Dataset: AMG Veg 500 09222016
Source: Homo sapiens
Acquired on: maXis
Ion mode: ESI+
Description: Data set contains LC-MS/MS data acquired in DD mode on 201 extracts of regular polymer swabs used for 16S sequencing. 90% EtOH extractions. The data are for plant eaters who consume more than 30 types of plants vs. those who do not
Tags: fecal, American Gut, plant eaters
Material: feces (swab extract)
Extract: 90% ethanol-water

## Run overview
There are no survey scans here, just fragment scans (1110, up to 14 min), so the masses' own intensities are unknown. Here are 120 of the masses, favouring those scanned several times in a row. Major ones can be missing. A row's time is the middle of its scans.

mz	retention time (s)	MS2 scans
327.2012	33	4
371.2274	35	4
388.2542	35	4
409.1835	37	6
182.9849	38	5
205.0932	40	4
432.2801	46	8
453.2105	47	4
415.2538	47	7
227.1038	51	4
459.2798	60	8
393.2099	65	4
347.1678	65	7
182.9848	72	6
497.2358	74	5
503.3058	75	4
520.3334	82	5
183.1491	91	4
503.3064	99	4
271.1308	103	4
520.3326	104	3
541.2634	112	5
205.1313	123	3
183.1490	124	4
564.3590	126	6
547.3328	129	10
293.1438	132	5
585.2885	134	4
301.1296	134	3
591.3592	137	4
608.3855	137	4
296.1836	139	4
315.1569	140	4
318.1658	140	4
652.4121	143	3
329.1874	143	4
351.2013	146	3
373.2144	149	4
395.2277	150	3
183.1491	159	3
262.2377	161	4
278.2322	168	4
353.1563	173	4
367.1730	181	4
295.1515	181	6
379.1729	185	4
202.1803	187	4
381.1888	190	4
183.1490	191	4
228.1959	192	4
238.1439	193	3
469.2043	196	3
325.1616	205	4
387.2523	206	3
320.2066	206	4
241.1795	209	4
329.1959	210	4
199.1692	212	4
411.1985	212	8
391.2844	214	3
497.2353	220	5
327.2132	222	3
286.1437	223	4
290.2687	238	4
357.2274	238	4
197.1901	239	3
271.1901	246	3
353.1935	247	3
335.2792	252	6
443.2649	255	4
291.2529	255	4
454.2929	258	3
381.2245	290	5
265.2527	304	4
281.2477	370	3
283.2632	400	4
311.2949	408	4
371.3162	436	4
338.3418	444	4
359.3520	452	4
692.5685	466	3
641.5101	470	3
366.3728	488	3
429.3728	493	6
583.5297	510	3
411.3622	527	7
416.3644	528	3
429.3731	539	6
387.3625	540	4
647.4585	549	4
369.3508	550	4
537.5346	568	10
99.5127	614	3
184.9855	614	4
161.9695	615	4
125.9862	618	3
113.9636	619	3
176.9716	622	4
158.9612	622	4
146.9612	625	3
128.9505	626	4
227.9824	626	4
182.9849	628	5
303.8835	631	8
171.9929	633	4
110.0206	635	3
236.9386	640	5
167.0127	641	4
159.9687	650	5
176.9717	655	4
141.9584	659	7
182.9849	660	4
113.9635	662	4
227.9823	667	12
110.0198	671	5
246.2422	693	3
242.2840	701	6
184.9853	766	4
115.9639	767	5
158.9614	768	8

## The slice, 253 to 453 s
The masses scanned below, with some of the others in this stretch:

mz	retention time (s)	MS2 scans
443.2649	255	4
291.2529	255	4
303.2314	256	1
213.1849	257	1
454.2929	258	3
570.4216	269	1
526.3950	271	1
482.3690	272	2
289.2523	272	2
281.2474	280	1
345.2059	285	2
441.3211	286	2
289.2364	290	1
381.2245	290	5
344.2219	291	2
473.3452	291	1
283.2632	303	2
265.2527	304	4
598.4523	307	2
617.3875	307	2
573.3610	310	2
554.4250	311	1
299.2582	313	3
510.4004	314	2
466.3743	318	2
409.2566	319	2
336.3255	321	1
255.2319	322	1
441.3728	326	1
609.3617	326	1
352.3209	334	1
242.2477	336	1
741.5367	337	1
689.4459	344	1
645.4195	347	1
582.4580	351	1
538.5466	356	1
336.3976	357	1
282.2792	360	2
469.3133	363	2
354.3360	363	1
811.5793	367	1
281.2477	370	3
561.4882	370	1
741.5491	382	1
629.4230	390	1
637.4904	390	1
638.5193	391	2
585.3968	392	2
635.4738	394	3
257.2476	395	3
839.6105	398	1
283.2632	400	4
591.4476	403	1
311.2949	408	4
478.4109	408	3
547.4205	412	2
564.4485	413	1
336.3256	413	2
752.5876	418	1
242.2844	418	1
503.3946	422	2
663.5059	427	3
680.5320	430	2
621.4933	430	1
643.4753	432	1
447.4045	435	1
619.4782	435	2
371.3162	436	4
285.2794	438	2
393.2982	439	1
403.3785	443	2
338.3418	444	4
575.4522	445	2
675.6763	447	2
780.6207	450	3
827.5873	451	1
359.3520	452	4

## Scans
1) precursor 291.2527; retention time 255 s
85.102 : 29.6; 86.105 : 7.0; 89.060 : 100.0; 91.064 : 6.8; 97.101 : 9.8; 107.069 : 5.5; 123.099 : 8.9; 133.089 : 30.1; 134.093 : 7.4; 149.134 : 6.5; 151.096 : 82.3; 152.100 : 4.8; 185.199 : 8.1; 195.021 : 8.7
Likely formula C16H34O4 ([M+H]+, ion C16H35O4+). Likely class: Organooxygen compounds.
Fragment ions:
- m/z 151.096 C6H15O4+
- m/z 107.069 C4H11O3+
- m/z 97.101 C7H13+
- m/z 85.102 C6H13+

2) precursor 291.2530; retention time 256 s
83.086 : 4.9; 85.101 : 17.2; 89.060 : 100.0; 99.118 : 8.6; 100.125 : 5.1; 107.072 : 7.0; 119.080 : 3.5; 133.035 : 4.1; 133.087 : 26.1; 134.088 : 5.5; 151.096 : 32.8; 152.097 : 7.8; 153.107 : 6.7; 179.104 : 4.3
Likely formula C16H34O4 ([M+H]+, ion C16H35O4+). Likely class: Organooxygen compounds.
Fragment ions:
- m/z 151.096 C6H15O4+
- m/z 99.118 C7H15+
- m/z 85.101 C6H13+
- m/z 83.086 C6H11+

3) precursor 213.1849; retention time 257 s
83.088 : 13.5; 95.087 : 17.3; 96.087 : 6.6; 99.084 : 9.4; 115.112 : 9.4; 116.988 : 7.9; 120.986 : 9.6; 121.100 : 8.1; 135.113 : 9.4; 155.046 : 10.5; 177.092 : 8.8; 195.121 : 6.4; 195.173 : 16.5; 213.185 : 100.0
Best ion formula, uncertain: C13H25O2+.

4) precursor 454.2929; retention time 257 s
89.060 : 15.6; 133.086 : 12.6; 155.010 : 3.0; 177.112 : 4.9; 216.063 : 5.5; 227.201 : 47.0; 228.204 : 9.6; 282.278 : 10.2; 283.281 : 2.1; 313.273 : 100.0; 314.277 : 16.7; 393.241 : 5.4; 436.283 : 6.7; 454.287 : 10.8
Level 3: LPE 16:0 | C21H44NO7P | [M+H]+.
Fragment ions:
- m/z 454.287 precursor
- m/z 436.283 C21H43NO6P+
- m/z 393.241 C19H38O6P+
- m/z 313.273 C19H37O3+
- m/z 282.278 C18H36NO+
- m/z 227.201 C14H27O2+
- m/z 216.063 C5H15NO6P+
- m/z 177.112 C8H17O4+
- m/z 133.086 C6H13O3+
- m/z 89.060 C4H9O2+

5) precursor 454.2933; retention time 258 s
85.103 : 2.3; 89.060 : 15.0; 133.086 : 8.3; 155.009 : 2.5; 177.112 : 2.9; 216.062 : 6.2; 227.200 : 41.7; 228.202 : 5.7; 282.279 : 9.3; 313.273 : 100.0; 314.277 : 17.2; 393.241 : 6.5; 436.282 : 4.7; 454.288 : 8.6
[M+H]+ of LPE 16:0, C21H44NO7P (rule-based lipid annotation).
Fragment ions:
- m/z 454.288 precursor
- m/z 436.282 C21H43NO6P+
- m/z 393.241 C19H38O6P+
- m/z 313.273 C19H37O3+
- m/z 282.279 C18H36NO+
- m/z 227.200 C14H27O2+
- m/z 216.062 C5H15NO6P+
- m/z 133.086 C6H13O3+
- m/z 89.060 C4H9O2+

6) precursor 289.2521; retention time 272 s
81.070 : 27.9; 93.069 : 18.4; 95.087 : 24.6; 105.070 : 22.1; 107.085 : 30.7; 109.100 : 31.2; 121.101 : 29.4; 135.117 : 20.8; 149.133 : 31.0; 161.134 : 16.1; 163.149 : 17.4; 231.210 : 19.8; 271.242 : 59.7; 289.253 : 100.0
Composition C20H33O+; not identified further. Likely class: Prenol lipids.
Fragment ions:
- m/z 289.253 precursor
- m/z 271.242 C20H31+
- m/z 231.210 C17H27+
- m/z 149.133 C11H17+
- m/z 135.117 C10H15+
- m/z 121.101 C9H13+
- m/z 109.100 C8H13+
- m/z 107.085 C8H11+
- m/z 105.070 C8H9+
- m/z 93.069 C7H9+
- m/z 81.070 C6H9+

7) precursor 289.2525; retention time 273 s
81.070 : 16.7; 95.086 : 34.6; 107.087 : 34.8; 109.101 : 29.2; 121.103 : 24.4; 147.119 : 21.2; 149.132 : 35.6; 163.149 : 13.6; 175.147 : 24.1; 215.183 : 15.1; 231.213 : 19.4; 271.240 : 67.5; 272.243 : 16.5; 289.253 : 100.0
Composition C20H33O+; not identified further.
Fragment ions:
- m/z 289.253 precursor
- m/z 271.240 C20H31+
- m/z 175.147 C13H19+
- m/z 163.149 C12H19+
- m/z 149.132 C11H17+
- m/z 109.101 C8H13+
- m/z 95.086 C7H11+
- m/z 81.070 C6H9+

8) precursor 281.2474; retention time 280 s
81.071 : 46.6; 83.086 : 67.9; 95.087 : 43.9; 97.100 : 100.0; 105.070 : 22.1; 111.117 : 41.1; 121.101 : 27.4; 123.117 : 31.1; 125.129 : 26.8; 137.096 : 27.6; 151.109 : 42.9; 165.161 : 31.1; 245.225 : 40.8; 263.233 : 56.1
Composition C18H33O2+; not identified further.
Fragment ions:
- m/z 245.225 C18H29+
- m/z 137.096 C9H13O+
- m/z 123.117 C9H15+
- m/z 121.101 C9H13+
- m/z 111.117 C8H15+
- m/z 105.070 C8H9+
- m/z 97.100 C7H13+
- m/z 83.086 C6H11+

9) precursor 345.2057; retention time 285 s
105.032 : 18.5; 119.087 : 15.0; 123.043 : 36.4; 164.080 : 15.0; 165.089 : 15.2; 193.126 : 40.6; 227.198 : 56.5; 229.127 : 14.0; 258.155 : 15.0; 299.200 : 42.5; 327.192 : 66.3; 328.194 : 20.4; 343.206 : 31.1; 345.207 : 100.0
Composition C21H29O4+; not identified further. Much of the strong signal is not assigned to this ion.

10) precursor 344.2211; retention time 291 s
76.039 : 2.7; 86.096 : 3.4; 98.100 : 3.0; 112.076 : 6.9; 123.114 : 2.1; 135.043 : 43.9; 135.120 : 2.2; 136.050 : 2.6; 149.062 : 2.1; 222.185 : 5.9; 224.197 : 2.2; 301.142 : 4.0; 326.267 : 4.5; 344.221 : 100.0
Likely formula C21H29NO3 ([M+H]+, ion C21H30NO3+).
Structure candidates for C21H29NO3 [M+H]+, most likely first:
- Piperolein B, O=C(CCCCCCC=Cc1ccc2c(c1)OCO2)N1CCCCC1 (43%)
- O=C(CCCCCCCC=Cc1ccc2c(c1)OCO2)N1CCCC1 (3%)
- something else (54%)
Fragment ions:
- m/z 344.221 precursor
- m/z 222.185 C14H24NO+
- m/z 135.043 C8H7O2+
- m/z 112.076 C6H10NO+
- m/z 86.096 C5H12N+
- m/z 76.039 C2H6NO2+

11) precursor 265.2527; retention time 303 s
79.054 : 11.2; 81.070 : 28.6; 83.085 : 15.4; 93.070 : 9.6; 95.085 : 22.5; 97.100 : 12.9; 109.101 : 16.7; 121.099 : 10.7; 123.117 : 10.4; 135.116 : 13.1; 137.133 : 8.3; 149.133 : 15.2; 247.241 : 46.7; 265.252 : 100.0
Composition C18H33O+; not identified further. Likely class: Fatty Acyls.
Fragment ions:
- m/z 265.252 precursor
- m/z 247.241 C18H31+
- m/z 149.133 C11H17+
- m/z 135.116 C10H15+
- m/z 123.117 C9H15+
- m/z 109.101 C8H13+
- m/z 97.100 C7H13+
- m/z 95.085 C7H11+
- m/z 93.070 C7H9+
- m/z 83.085 C6H11+
- m/z 81.070 C6H9+
- m/z 79.054 C6H7+

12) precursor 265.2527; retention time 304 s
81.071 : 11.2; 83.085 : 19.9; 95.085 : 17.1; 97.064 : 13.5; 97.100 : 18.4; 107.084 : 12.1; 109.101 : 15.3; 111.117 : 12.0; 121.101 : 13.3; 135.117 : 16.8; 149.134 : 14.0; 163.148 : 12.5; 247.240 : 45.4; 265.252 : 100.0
Composition C18H33O+; not identified further.
Fragment ions:
- m/z 265.252 precursor
- m/z 247.240 C18H31+
- m/z 163.148 C12H19+
- m/z 135.117 C10H15+
- m/z 121.101 C9H13+
- m/z 111.117 C8H15+
- m/z 109.101 C8H13+
- m/z 97.100 C7H13+
- m/z 97.064 C6H9O+
- m/z 95.085 C7H11+
- m/z 83.085 C6H11+

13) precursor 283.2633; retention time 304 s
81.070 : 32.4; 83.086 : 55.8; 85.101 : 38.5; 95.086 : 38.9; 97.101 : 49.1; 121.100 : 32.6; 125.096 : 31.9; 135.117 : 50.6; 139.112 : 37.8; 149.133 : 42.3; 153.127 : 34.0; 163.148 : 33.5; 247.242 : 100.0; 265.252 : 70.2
Composition C18H35O2+; not identified further.
Fragment ions:
- m/z 265.252 C18H33O+
- m/z 247.242 C18H31+
- m/z 153.127 C10H17O+
- m/z 149.133 C11H17+
- m/z 139.112 C9H15O+
- m/z 135.117 C10H15+
- m/z 125.096 C8H13O+
- m/z 121.100 C9H13+
- m/z 97.101 C7H13+
- m/z 95.086 C7H11+
- m/z 85.101 C6H13+
- m/z 83.086 C6H11+
- m/z 81.070 C6H9+

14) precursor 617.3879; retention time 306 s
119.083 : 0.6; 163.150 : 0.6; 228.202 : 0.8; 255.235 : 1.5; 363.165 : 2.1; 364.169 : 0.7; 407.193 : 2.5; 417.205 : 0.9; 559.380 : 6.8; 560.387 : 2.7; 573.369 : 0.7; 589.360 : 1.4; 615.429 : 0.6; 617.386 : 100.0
Likely formula C30H58O11 ([M+Na]+, ion C30H58NaO11+).
Structure candidates for C30H58O11 [M+Na]+, most likely first:
- CCCCCCCCCCCCCC(=O)OCCOCCOCCOCCOCCOCCOCCOCC(=O)O (in silico) (22%)
- something else (78%)
Fragment ions:
- m/z 617.386 precursor
- m/z 407.193 C18H31O10+
- m/z 363.165 C16H27O9+

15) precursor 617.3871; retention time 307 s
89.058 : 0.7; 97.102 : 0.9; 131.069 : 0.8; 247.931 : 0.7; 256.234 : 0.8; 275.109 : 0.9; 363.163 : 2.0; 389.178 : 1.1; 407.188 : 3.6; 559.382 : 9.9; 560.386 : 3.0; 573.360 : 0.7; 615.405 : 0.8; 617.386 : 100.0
Likely formula C30H58O11 ([M+Na]+, ion C30H58NaO11+).
Structure candidates for C30H58O11 [M+Na]+, most likely first:
- CCCCCCCCCCCCCC(=O)OCCOCCOCCOCCOCCOCCOCCOCC(=O)O (in silico) (22%)
- something else (78%)
Fragment ions:
- m/z 617.386 precursor
- m/z 389.178 C16H30NaO9+
- m/z 275.109 C10H20NaO7+
- m/z 131.069 C6H11O3+

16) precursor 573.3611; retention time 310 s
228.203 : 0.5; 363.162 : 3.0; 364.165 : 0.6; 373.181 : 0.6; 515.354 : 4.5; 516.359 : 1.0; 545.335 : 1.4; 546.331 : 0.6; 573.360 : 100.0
Likely formula C28H54O10 ([M+Na]+, ion C28H54NaO10+).
Structure candidates for C28H54O10 [M+Na]+, most likely first:
- CCCCCCCCCCCCCC(=O)OCCOCCOCCOCCOCCOCCOCC(=O)O (in silico) (21%)
- something else (79%)
Fragment ions:
- m/z 573.360 precursor
- m/z 373.181 C16H30NaO8+
- m/z 363.162 C14H28NaO9+

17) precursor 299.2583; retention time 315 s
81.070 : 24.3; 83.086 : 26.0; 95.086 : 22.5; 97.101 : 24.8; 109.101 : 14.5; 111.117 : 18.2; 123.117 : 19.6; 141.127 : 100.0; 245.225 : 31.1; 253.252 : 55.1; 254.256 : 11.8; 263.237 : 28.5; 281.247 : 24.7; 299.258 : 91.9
Composition C18H35O3+; not identified further.
Fragment ions:
- m/z 299.258 precursor
- m/z 281.247 C18H33O2+
- m/z 263.237 C18H31O+
- m/z 253.252 C17H33O+
- m/z 245.225 C18H29+
- m/z 141.127 C9H17O+
- m/z 123.117 C9H15+
- m/z 111.117 C8H15+
- m/z 109.101 C8H13+
- m/z 97.101 C7H13+
- m/z 95.086 C7H11+
- m/z 83.086 C6H11+
- m/z 81.070 C6H9+

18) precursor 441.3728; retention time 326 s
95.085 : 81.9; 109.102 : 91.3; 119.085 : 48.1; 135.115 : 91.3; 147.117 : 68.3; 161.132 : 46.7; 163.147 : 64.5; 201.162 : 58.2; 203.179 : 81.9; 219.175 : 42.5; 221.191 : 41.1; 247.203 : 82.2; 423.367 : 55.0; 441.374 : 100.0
Composition C30H49O2+; not identified further.

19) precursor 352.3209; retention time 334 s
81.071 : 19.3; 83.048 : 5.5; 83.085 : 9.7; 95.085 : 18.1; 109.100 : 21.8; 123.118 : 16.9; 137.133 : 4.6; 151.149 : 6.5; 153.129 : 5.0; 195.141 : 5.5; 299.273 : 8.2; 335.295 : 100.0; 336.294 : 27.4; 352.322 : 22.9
Composition C22H42NO2+; not identified further.
Fragment ions:
- m/z 352.322 precursor
- m/z 335.295 C22H39O2+
- m/z 299.273 C22H35+
- m/z 151.149 C11H19+
- m/z 137.133 C10H17+
- m/z 123.118 C9H15+
- m/z 109.100 C8H13+
- m/z 95.085 C7H11+
- m/z 83.085 C6H11+

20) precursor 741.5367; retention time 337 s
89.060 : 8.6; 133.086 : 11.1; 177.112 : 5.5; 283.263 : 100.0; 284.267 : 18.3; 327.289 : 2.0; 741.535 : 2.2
Likely CCCCCCCCCCCCCCCC(=O)OCCOCCOCCOCCOCCOCCOCCOCCOCCOCCOCCO or a close isomer (C38H76O13, [M+H]+).
Fragment ions:
- m/z 741.535 precursor
- m/z 283.263 C18H35O2+
- m/z 177.112 C8H17O4+
- m/z 133.086 C6H13O3+
- m/z 89.060 C4H9O2+

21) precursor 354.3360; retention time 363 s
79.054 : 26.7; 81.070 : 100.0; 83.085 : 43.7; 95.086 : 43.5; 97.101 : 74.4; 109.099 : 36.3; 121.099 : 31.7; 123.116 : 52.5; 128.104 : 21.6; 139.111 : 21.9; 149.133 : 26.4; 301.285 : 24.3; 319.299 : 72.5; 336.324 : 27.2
Composition C22H44NO2+; not identified further.
Fragment ions:
- m/z 336.324 C22H42NO+
- m/z 319.299 C22H39O+
- m/z 149.133 C11H17+
- m/z 139.111 C9H15O+
- m/z 123.116 C9H15+
- m/z 97.101 C7H13+
- m/z 95.086 C7H11+
- m/z 83.085 C6H11+
- m/z 81.070 C6H9+
- m/z 79.054 C6H7+

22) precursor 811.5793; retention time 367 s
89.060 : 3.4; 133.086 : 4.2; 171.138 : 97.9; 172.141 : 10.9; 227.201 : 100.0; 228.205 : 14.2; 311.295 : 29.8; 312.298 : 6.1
Likely CCCCCCCCCCCC(=O)OCCOCCOCCOCCOCCOCCOCCOCCOCCOCCOCCOC(=O)CCCCCCC or a close isomer (C42H82O14, [M+H]+).
Fragment ions:
- m/z 311.295 C20H39O2+
- m/z 227.201 C14H27O2+
- m/z 171.138 C10H19O2+
- m/z 133.086 C6H13O3+

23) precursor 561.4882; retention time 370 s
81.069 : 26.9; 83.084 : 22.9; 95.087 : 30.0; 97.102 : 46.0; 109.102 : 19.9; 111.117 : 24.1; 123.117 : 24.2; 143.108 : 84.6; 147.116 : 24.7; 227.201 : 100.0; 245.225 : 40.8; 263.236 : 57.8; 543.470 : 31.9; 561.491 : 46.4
Composition C36H65O4+; not identified further.
Fragment ions:
- m/z 561.491 precursor
- m/z 263.236 C18H31O+
- m/z 245.225 C18H29+
- m/z 227.201 C14H27O2+
- m/z 147.116 C11H15+
- m/z 123.117 C9H15+
- m/z 111.117 C8H15+
- m/z 109.102 C8H13+
- m/z 97.102 C7H13+
- m/z 81.069 C6H9+

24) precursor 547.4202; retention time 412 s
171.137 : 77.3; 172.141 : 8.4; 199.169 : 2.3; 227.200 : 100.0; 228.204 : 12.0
[M+H]+ of C30H58O8; a weak lead is CCCCCCCCCCCC(=O)OCCOCCOCCOCCOCCOC(=O)CCCCCCC or something close to it.
Fragment ions:
- m/z 227.200 C14H27O2+
- m/z 171.137 C10H19O2+

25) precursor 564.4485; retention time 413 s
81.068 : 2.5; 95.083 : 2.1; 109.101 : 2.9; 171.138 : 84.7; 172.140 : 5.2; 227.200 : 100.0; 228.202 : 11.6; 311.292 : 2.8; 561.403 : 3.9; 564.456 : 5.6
Elutes with scan 24, and the two masses fit one molecule, C30H58O8, as [M+H]+ there and [M+NH4]+ here. [M+NH4]+ of C30H58O8; a weak lead is CCCCCCCCCCCC(=O)OCCOCCOCCOCCOCCOC(=O)CCCCCCC or something close to it.
Structure candidates for C30H58O8 [M+NH4]+, most likely first:
- CCCCCCCCCCCC(=O)OCCOCCOCCOCCOCCOC(=O)CCCCCCC (41%)
- CCCCCCCCCCCC(=O)OCCOCCOCCOCCOCCOC(=O)C(CC)CCCC (7%)
- something else (52%)
Fragment ions:
- m/z 227.200 C14H27O2+
- m/z 171.138 C10H19O2+

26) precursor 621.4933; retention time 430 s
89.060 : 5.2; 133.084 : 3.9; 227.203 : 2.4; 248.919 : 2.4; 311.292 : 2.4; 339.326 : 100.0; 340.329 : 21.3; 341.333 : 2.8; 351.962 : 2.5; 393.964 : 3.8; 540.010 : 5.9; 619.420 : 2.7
Likely formula C34H68O9 ([M+H]+, ion C34H69O9+). A better scan would help confirm this.
Structure candidates for C34H68O9 [M+H]+, most likely first:
- CCCCCCCCCCCCCCCCCCCC(=O)OCCOCCOCCOCCOCCOCCOCCO (in silico) (15%)
- something else (85%)
Fragment ions:
- m/z 339.326 C22H43O2+

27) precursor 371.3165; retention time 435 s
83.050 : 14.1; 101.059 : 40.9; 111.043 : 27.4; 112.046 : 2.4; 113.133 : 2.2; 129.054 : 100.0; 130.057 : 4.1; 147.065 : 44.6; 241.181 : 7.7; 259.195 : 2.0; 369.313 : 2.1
Level 3: C22H42O4 | [M+H]+ | Di(2-ethylhexyl) adipate or isomer | CCCCC(CC)COC(=O)CCCCC(=O)OCC(CC)CCCC.
Fragment ions:
- m/z 241.181 C14H25O3+
- m/z 147.065 C6H11O4+
- m/z 129.054 C6H9O3+
- m/z 111.043 C6H7O2+
- m/z 101.059 C5H9O2+
- m/z 83.050 C5H7O+

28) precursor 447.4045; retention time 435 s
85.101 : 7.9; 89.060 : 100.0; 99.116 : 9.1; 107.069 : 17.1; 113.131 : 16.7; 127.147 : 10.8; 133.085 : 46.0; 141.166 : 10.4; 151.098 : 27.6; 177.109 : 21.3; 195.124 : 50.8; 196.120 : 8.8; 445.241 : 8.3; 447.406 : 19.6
Likely formula C26H54O5 ([M+H]+, ion C26H55O5+).
Structure candidates for C26H54O5 [M+H]+, most likely first:
- 2-[2-[2-(2-octadecoxyethoxy)ethoxy]ethoxy]ethanol, CCCCCCCCCCCCCCCCCCOCCOCCOCCOCCO (49%)
- something else (51%)
Fragment ions:
- m/z 447.406 precursor
- m/z 127.147 C9H19+
- m/z 107.069 C4H11O3+
- m/z 99.116 C7H15+
- m/z 85.101 C6H13+

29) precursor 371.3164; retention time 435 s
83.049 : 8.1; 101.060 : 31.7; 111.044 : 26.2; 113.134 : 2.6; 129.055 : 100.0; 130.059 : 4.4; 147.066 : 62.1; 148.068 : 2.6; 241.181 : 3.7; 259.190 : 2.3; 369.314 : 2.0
[M+H]+, C22H42O4, CCCCC(CC)COC(=O)CCCCC(=O)OCC(CC)CCCC, Di(2-ethylhexyl) adipate [level 2].
Fragment ions:
- m/z 259.190 C14H27O4+
- m/z 241.181 C14H25O3+
- m/z 147.066 C6H11O4+
- m/z 129.055 C6H9O3+
- m/z 111.044 C6H7O2+
- m/z 101.060 C5H9O2+

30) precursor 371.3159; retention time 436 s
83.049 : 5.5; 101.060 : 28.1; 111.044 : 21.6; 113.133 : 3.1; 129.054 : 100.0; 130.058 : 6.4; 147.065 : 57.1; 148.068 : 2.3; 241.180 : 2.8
Putatively Di(2-ethylhexyl) adipate (C22H42O4, [M+H]+): CCCCC(CC)COC(=O)CCCCC(=O)OCC(CC)CCCC Regioisomers cannot be ruled out by MS2.
Fragment ions:
- m/z 241.180 C14H25O3+
- m/z 147.065 C6H11O4+
- m/z 129.054 C6H9O3+
- m/z 111.044 C6H7O2+
- m/z 101.060 C5H9O2+

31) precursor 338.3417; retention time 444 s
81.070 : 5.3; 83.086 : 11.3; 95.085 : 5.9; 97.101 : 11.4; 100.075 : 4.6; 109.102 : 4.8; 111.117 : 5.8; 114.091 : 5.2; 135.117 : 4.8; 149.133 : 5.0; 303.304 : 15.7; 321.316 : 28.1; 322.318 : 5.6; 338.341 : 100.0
FA 22:1 amide, C22H43NO, [M+H]+ (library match). The chain is known only by its carbons and double bonds.
Fragment ions:
- m/z 338.341 precursor
- m/z 321.316 C22H41O+
- m/z 303.304 C22H39+
- m/z 135.117 C10H15+
- m/z 114.091 C6H12NO+
- m/z 111.117 C8H15+
- m/z 109.102 C8H13+
- m/z 100.075 C5H10NO+
- m/z 97.101 C7H13+
- m/z 95.085 C7H11+
- m/z 83.086 C6H11+
- m/z 81.070 C6H9+

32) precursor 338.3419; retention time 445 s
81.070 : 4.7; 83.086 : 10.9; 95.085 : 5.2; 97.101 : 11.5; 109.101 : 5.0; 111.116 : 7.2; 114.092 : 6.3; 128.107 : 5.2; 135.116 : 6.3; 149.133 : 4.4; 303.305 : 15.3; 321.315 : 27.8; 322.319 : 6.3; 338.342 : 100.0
Lipid FA 22:1 amide (C22H43NO, [M+H]+), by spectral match.
Fragment ions:
- m/z 338.342 precursor
- m/z 321.315 C22H41O+
- m/z 303.305 C22H39+
- m/z 149.133 C11H17+
- m/z 135.116 C10H15+
- m/z 128.107 C7H14NO+
- m/z 114.092 C6H12NO+
- m/z 111.116 C8H15+
- m/z 109.101 C8H13+
- m/z 97.101 C7H13+
- m/z 95.085 C7H11+
- m/z 83.086 C6H11+
- m/z 81.070 C6H9+

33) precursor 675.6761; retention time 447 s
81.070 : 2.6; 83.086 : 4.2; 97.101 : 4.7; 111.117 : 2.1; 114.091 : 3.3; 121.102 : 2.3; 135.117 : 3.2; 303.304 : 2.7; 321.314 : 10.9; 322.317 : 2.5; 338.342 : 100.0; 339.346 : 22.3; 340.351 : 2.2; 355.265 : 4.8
Appears at about the same time as scan 31, and the two masses fit one molecule, C22H43NO, as [M+H]+ there and [2M+H]+ here. That would make the ion C44H87N2O2+.
Fragment ions:
- m/z 338.342 C22H44NO+
- m/z 321.314 C22H41O+
- m/z 97.101 C7H13+
- m/z 83.086 C6H11+

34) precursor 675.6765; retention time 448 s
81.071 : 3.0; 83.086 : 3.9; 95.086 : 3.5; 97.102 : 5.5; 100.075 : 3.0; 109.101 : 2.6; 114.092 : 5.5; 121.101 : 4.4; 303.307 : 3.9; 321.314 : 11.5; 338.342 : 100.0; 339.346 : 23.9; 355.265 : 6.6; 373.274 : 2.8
Comes out with scan 31, and the two masses fit one molecule, C22H43NO, as [M+H]+ there and [2M+H]+ here. So this ion is probably C44H87N2O2+.
Fragment ions:
- m/z 338.342 C22H44NO+
- m/z 321.314 C22H41O+
- m/z 121.101 C9H13+
- m/z 114.092 C6H12NO+

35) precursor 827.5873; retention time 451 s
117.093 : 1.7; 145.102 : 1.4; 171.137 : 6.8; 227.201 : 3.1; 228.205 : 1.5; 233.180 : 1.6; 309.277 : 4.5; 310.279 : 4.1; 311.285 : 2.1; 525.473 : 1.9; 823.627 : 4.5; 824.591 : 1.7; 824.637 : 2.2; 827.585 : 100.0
Fragments with one fitting formula: 145.102 C11H13+.

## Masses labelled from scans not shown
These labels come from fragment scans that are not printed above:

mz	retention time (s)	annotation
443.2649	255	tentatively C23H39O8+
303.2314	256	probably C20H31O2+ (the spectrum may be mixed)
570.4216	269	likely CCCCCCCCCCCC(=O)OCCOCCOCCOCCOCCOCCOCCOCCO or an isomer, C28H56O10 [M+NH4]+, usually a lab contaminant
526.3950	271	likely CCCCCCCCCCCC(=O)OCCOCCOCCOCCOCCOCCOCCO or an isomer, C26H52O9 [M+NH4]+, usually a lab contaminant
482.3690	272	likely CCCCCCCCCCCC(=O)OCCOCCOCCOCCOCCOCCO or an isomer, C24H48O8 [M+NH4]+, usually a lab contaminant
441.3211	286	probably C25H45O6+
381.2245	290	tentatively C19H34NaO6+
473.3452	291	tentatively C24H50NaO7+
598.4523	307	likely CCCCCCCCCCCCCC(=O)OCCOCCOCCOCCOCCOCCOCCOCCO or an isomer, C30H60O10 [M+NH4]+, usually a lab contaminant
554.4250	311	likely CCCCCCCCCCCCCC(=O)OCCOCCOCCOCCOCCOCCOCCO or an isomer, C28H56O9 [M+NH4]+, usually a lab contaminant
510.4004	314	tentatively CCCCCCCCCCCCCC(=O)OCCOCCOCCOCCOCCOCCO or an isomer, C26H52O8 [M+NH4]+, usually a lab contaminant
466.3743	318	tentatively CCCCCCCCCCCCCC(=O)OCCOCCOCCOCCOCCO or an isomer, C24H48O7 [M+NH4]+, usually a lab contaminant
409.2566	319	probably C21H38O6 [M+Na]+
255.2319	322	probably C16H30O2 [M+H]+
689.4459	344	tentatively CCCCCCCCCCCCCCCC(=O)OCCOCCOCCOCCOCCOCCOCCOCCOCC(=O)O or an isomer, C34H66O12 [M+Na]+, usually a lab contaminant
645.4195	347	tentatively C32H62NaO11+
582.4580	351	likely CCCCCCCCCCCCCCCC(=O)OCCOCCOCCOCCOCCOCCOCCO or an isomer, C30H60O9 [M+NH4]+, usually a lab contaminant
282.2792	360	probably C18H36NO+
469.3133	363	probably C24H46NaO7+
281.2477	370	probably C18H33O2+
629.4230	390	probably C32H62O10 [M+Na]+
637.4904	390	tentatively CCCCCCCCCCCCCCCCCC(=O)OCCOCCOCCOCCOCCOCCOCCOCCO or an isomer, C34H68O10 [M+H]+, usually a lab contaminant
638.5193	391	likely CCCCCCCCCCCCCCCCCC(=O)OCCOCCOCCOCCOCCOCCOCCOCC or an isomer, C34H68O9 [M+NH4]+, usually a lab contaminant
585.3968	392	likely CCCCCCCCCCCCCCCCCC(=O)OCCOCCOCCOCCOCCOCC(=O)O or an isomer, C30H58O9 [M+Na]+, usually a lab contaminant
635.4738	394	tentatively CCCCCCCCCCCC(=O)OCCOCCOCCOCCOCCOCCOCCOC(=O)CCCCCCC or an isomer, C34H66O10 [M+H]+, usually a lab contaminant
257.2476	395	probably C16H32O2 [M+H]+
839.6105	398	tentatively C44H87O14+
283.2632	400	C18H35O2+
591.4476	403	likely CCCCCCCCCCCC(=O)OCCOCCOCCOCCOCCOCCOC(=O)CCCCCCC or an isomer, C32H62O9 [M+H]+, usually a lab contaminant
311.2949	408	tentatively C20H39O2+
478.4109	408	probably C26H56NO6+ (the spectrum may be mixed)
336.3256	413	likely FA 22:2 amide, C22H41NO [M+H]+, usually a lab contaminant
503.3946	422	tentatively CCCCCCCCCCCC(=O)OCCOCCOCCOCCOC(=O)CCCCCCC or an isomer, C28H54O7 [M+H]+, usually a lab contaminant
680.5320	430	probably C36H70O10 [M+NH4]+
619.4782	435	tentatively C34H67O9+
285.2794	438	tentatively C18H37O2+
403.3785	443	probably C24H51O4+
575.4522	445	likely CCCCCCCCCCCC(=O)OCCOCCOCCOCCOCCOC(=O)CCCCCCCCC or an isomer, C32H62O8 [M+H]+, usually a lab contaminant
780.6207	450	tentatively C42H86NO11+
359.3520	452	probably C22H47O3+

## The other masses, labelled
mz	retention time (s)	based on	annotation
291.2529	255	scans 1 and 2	probably C16H34O4 [M+H]+
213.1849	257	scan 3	tentatively C13H25O2+
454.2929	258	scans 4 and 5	LPE 16:0, C21H44NO7P [M+H]+
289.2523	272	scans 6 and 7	C20H33O+
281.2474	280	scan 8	C18H33O2+
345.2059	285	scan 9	probably C21H29O4+ (the spectrum may be mixed)
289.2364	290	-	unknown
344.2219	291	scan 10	probably C21H29NO3 [M+H]+
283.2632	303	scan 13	C18H35O2+
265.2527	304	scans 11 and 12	C18H33O+
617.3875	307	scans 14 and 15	probably C30H58O11 [M+Na]+
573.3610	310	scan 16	probably C28H54O10 [M+Na]+
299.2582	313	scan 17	C18H35O3+
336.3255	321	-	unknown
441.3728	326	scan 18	probably C30H49O2+
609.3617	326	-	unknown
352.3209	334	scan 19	C22H42NO2+
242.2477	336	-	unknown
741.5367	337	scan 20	likely CCCCCCCCCCCCCCCC(=O)OCCOCCOCCOCCOCCOCCOCCOCCOCCOCCOCCO or an isomer, C38H76O13 [M+H]+, usually a lab contaminant
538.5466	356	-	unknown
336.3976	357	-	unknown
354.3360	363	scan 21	C22H44NO2+
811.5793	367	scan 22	likely CCCCCCCCCCCC(=O)OCCOCCOCCOCCOCCOCCOCCOCCOCCOCCOCCOC(=O)CCCCCCC or an isomer, C42H82O14 [M+H]+, usually a lab contaminant
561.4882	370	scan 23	C36H65O4+
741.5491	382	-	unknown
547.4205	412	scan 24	tentatively CCCCCCCCCCCC(=O)OCCOCCOCCOCCOCCOC(=O)CCCCCCC or an isomer, C30H58O8 [M+H]+, usually a lab contaminant
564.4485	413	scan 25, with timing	probably [M+NH4]+ of the molecule that gives 547.4205 (tentatively CCCCCCCCCCCC(=O)OCCOCCOCCOCCOCCOC(=O)CCCCCCC or an isomer), usually a lab contaminant
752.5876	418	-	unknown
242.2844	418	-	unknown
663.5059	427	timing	probably [M+H]+ of the molecule that gives 680.5320 (C36H70O10)
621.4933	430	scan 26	probably C34H68O9 [M+H]+
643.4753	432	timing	probably [M+Na]+ of the molecule that gives 621.4933 (C34H68O9)
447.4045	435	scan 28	probably C26H54O5 [M+H]+
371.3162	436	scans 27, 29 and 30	putatively Di(2-ethylhexyl) adipate, C22H42O4 [M+H]+, usually a lab contaminant
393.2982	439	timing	probably [M+Na]+ of the molecule that gives 371.3162 (putatively Di(2-ethylhexyl) adipate), usually a lab contaminant
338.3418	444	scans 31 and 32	putatively FA 22:1 amide, C22H43NO [M+H]+, usually a lab contaminant
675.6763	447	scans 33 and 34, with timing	probably [2M+H]+ of the molecule that gives 338.3418 (putatively FA 22:1 amide), usually a lab contaminant
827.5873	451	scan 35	unknown

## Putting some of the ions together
- At 412 s, 2 masses probably come from one molecule, tentatively CCCCCCCCCCCC(=O)OCCOCCOCCOCCOCCOC(=O)CCCCCCC or an isomer (C30H58O8), usually a lab contaminant: 547.4205 [M+H]+ and 564.4485 [M+NH4]+.
- At 430 s, 2 masses probably come from one molecule, C36H70O10: 680.5320 [M+NH4]+ and 663.5059 [M+H]+.
- At 430 s, 2 masses probably come from one molecule, C34H68O9: 621.4933 [M+H]+ and 643.4753 [M+Na]+.
- At 436 s, 2 masses probably come from one molecule, putatively Di(2-ethylhexyl) adipate (C22H42O4), usually a lab contaminant: 371.3162 [M+H]+ and 393.2982 [M+Na]+.
- At 444 s, 2 masses probably come from one molecule, putatively FA 22:1 amide (C22H43NO), usually a lab contaminant: 338.3418 [M+H]+ and 675.6763 [2M+H]+.